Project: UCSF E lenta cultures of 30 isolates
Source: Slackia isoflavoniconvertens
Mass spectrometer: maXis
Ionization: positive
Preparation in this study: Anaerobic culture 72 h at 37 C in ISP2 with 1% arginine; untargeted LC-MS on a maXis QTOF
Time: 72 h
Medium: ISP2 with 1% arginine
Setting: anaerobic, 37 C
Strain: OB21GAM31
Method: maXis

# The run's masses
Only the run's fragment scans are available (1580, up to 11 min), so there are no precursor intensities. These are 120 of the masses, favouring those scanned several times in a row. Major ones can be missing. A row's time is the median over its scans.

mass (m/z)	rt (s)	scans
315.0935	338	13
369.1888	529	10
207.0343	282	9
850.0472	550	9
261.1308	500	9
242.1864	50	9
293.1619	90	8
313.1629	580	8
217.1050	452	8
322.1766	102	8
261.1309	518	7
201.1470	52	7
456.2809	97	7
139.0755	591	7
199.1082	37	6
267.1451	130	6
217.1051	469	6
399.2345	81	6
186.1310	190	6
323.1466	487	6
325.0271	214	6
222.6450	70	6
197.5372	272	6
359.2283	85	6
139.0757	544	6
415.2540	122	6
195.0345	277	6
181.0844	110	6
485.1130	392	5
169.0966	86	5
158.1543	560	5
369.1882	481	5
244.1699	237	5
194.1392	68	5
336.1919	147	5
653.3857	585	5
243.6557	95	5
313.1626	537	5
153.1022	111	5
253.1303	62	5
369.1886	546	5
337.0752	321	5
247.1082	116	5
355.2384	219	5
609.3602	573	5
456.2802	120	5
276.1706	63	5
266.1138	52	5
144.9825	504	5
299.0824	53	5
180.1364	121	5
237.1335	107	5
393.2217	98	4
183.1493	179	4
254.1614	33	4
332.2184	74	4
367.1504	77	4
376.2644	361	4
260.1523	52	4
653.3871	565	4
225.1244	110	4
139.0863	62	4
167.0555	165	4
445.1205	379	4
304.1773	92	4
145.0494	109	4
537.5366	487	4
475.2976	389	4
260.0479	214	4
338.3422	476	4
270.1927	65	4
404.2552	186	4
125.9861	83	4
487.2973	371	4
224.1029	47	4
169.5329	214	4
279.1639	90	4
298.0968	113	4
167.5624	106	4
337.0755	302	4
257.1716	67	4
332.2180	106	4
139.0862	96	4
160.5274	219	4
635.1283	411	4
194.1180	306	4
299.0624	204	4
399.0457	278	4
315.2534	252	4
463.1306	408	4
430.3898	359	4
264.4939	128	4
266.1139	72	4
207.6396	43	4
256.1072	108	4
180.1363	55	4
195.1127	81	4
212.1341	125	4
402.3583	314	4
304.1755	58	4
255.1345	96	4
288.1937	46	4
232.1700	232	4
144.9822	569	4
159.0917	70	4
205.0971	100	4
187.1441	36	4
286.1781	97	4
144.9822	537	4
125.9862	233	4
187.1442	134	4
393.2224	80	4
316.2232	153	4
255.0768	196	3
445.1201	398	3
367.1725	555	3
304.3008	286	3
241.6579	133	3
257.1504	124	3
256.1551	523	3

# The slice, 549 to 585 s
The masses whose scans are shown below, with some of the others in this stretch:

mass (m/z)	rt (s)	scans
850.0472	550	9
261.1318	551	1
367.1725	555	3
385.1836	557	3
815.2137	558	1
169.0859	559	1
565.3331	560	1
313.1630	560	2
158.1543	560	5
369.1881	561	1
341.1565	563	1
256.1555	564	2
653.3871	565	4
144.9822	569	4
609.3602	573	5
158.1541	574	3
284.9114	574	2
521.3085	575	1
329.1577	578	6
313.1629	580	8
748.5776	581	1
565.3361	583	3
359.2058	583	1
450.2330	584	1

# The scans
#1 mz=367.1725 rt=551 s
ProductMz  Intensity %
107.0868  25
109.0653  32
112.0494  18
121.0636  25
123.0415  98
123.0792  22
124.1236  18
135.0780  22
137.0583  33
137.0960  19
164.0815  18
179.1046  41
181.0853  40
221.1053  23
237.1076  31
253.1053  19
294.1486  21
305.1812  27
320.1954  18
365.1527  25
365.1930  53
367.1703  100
Tentative composition C19H23N6S+. This scan alone may not settle the call.

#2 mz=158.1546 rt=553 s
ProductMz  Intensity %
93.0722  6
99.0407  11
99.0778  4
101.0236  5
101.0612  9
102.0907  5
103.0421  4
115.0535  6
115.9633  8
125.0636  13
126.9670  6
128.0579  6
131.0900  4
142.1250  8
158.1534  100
Tentative composition C9H20NO+. This scan alone may not settle the call.

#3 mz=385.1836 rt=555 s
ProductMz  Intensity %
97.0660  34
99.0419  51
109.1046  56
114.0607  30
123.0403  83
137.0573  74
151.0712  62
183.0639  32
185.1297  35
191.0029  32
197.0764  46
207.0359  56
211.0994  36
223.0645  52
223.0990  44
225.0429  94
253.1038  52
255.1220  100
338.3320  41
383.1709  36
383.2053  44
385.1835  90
Likely siloxane background ion. This scan alone may not settle the call.

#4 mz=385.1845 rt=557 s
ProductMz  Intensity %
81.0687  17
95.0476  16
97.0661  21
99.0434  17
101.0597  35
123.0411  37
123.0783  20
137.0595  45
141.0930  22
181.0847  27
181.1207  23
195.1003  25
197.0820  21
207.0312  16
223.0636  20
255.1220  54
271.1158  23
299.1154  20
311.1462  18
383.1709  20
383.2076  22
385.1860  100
Tentative composition C19H29O8+. This scan alone may not settle the call.

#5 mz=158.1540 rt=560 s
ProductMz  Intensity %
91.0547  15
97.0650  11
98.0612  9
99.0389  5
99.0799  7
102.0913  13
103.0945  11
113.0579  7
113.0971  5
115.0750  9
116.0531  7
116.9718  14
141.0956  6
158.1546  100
Likely formula C9H19NO ([M+H]+, ion C9H20NO+).

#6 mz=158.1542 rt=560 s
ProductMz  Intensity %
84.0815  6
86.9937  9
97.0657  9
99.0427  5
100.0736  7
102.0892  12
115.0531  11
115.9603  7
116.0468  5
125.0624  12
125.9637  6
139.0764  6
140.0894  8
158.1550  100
Tentative composition C9H20NO+.

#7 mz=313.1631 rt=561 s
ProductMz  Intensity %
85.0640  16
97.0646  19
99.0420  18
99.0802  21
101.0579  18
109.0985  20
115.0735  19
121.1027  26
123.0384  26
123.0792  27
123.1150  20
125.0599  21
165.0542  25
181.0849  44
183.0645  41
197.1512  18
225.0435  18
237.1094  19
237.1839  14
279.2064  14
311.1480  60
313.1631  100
Tentative composition C16H25O6+. This spectrum alone may not be enough to confirm it.

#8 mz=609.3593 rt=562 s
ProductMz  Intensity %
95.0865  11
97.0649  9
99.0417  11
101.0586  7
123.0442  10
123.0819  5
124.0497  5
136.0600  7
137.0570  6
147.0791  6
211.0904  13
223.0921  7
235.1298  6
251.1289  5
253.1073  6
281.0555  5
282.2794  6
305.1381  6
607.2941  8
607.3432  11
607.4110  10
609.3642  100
Tentative composition C31H54NaO10+. This scan alone may not settle the call.

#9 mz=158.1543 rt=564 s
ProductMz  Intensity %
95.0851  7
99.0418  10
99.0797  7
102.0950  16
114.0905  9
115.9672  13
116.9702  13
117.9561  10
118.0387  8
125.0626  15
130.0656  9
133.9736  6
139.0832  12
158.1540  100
Tentative composition C9H20NO+.

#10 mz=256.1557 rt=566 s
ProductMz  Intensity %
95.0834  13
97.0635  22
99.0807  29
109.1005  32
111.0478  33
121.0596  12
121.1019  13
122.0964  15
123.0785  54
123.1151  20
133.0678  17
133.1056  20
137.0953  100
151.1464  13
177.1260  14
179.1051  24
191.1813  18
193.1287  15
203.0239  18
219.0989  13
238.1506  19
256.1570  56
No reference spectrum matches. No formula scored well. Fragments with one fitting formula: 122.0964 C8H12N+, 121.1019 C9H13+.

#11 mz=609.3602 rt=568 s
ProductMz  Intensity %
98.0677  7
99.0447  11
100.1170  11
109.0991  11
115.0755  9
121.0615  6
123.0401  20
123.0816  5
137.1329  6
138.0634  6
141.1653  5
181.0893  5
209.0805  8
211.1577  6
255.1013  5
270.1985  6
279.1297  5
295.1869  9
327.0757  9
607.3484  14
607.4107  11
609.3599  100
Tentative composition C31H54NaO10+. This scan alone may not settle the call.

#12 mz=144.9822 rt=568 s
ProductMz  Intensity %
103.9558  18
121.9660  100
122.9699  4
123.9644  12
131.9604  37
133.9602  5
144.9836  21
Likely inorganic or metal-containing ion.

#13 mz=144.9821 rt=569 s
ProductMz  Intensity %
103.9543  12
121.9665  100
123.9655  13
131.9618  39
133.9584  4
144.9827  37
Likely inorganic or metal-containing ion.

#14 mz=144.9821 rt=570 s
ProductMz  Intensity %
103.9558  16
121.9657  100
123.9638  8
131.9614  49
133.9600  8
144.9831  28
Likely inorganic or metal-containing ion.

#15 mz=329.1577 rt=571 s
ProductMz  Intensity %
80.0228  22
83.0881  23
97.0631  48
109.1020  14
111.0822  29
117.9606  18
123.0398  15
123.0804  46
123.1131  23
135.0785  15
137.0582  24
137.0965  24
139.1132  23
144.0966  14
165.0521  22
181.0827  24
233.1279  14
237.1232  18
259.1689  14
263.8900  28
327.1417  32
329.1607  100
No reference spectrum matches. No formula scored well. Fragments with one fitting formula: 109.1020 C8H13+.

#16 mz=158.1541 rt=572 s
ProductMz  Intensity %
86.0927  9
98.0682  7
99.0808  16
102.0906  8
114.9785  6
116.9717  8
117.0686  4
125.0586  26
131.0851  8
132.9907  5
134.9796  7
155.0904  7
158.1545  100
Tentative composition C9H20NO+.

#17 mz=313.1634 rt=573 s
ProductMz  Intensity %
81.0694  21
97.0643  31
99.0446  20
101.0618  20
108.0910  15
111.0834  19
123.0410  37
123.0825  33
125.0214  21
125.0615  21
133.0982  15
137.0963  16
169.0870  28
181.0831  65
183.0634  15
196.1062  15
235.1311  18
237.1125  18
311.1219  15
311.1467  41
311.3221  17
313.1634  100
Tentative composition C16H25O6+. This spectrum alone may not be enough to confirm it. Much of the strong signal is not assigned to this ion.

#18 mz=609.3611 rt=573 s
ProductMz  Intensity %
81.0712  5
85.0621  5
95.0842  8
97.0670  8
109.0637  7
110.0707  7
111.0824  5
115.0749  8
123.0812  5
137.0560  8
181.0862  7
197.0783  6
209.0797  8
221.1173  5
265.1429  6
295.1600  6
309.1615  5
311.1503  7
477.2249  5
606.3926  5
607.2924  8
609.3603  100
Tentative composition C31H54NaO10+. This scan alone may not settle the call.

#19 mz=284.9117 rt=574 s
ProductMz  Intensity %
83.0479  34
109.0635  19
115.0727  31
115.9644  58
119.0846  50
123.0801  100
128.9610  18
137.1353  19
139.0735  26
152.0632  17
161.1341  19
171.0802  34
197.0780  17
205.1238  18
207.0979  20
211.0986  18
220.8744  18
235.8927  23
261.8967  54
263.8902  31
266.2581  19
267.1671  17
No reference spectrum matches. No formula scored well.

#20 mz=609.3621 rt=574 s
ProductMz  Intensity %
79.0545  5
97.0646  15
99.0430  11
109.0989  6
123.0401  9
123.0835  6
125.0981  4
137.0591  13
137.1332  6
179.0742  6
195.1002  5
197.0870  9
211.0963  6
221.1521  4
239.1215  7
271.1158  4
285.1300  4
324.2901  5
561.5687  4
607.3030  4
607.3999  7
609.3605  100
Tentative composition C31H54NaO10+. This scan alone may not settle the call.

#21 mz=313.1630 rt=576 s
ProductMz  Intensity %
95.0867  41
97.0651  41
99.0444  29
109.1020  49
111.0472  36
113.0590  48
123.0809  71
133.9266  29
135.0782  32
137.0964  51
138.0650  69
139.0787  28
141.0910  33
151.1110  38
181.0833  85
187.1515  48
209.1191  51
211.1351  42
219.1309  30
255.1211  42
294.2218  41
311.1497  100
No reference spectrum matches. No formula scored well. Neutral losses: C6H10O5 to 151.1110. Fragments with one fitting formula: 123.0809 C8H11O+, 109.1020 C8H13+, 95.0867 C7H11+.

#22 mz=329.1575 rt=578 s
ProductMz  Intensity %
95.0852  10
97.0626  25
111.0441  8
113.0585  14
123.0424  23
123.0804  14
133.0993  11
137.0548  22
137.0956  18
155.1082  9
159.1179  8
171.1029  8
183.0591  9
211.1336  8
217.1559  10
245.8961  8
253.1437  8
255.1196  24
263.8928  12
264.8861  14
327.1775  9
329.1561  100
Tentative composition C14H26NaO7+. Another ion of the same compound would help confirm this.
Fragment ions:
95.0852: C7H11+
97.0626: C4H10NaO+
111.0441: C6H7O2+
113.0585: C4H10NaO2+
123.0424: C5H8NaO2+
123.0804: C8H11O+
137.0956: C9H13O+
159.1179: C12H15+
171.1029: C9H15O3+
211.1336: C12H19O3+
217.1559: C13H22NaO+
253.1437: C14H21O4+
255.1196: C11H20NaO5+ (loss of C3H6O2)
329.1561: precursor

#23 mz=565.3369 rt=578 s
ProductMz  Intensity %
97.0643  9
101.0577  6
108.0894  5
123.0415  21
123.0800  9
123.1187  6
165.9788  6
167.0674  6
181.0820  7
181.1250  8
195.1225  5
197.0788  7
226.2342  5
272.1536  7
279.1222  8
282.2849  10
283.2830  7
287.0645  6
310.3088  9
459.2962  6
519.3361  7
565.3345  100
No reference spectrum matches. No formula scored well.

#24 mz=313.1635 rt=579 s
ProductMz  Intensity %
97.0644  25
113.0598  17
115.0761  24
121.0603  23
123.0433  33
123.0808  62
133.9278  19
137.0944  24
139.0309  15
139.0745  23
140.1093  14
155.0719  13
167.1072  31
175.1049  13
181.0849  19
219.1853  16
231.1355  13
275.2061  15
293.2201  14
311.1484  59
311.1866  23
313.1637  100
Tentative composition C16H25O6+. This scan alone may not settle the call.

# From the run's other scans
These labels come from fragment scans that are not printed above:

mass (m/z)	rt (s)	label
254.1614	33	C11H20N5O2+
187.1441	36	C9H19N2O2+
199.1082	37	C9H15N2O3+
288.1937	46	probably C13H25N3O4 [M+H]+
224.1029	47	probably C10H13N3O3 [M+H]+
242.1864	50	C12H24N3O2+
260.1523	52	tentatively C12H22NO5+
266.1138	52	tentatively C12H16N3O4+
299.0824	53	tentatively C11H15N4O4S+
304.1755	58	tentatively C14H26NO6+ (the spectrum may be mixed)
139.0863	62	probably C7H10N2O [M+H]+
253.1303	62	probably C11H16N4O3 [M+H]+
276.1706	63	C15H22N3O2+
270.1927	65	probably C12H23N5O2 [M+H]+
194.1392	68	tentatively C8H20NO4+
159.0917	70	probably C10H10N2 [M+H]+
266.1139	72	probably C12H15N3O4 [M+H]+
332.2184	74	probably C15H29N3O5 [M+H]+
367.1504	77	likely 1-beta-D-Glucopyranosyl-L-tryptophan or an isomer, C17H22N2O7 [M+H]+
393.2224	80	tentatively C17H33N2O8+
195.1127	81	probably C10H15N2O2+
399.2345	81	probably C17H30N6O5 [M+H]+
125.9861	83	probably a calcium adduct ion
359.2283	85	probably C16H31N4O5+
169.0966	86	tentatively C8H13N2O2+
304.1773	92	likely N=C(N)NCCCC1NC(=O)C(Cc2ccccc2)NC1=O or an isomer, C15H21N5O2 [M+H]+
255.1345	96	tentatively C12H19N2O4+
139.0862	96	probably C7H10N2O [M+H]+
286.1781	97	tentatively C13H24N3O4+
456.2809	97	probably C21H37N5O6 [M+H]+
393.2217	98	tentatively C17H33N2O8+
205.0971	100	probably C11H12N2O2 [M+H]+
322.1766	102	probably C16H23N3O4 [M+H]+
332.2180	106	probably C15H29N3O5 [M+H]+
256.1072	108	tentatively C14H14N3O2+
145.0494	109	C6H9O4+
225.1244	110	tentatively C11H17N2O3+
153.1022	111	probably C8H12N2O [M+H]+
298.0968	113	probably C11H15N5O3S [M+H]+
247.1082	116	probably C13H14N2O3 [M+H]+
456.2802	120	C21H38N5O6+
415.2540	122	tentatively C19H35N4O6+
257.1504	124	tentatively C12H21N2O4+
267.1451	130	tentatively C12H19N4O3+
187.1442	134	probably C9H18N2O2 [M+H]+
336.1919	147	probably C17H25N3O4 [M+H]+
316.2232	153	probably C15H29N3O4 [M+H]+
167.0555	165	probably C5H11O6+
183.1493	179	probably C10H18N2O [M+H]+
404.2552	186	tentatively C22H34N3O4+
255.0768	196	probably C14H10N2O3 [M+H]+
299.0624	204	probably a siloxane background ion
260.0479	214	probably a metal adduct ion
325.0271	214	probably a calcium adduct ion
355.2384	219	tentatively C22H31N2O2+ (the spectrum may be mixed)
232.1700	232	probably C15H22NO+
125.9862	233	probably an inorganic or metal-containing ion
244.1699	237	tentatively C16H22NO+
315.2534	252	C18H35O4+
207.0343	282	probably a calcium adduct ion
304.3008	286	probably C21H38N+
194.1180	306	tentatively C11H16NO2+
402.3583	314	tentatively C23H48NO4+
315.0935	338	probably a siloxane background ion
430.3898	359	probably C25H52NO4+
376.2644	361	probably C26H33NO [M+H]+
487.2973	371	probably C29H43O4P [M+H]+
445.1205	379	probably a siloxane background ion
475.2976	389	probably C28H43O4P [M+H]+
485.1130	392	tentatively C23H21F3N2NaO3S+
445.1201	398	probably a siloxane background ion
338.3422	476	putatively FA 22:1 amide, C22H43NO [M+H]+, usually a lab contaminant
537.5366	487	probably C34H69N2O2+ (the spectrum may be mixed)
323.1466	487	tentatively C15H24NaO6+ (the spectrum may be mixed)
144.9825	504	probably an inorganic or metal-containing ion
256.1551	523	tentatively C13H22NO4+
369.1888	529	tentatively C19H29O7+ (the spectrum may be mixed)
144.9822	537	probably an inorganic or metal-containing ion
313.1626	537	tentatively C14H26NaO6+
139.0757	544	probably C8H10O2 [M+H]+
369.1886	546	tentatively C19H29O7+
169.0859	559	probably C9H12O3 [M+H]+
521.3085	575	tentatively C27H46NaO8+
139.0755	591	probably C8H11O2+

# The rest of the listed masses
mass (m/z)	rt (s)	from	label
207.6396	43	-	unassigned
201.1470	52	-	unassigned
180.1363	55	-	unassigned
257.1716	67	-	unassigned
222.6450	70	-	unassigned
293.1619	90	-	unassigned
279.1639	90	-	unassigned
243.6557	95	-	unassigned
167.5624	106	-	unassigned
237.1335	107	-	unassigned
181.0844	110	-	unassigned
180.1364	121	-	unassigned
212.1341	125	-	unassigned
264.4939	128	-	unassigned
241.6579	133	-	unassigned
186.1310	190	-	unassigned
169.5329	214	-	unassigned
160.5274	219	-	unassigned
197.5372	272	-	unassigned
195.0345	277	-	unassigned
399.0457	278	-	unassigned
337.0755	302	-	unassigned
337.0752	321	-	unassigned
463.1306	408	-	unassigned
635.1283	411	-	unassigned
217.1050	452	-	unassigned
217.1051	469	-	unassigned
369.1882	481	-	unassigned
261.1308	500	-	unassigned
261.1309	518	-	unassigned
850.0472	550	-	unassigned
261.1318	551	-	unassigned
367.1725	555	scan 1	tentatively C19H23N6S+
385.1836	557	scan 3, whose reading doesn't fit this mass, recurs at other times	unassigned (perhaps background, or a peak's tail)
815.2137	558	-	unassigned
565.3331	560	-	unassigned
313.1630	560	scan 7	tentatively C16H25O6+
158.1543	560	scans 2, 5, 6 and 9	probably C9H19NO [M+H]+
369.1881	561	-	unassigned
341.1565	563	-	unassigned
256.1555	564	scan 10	unassigned
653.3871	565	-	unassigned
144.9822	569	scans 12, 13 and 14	probably an inorganic or metal-containing ion
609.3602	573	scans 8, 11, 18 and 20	tentatively C31H54NaO10+
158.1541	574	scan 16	tentatively C9H20NO+
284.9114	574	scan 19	unassigned
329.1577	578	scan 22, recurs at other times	tentatively C14H26NaO7+ (perhaps background, or a peak's tail)
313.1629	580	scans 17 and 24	tentatively C16H25O6+ (the spectrum may be mixed)
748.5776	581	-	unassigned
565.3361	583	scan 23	unassigned
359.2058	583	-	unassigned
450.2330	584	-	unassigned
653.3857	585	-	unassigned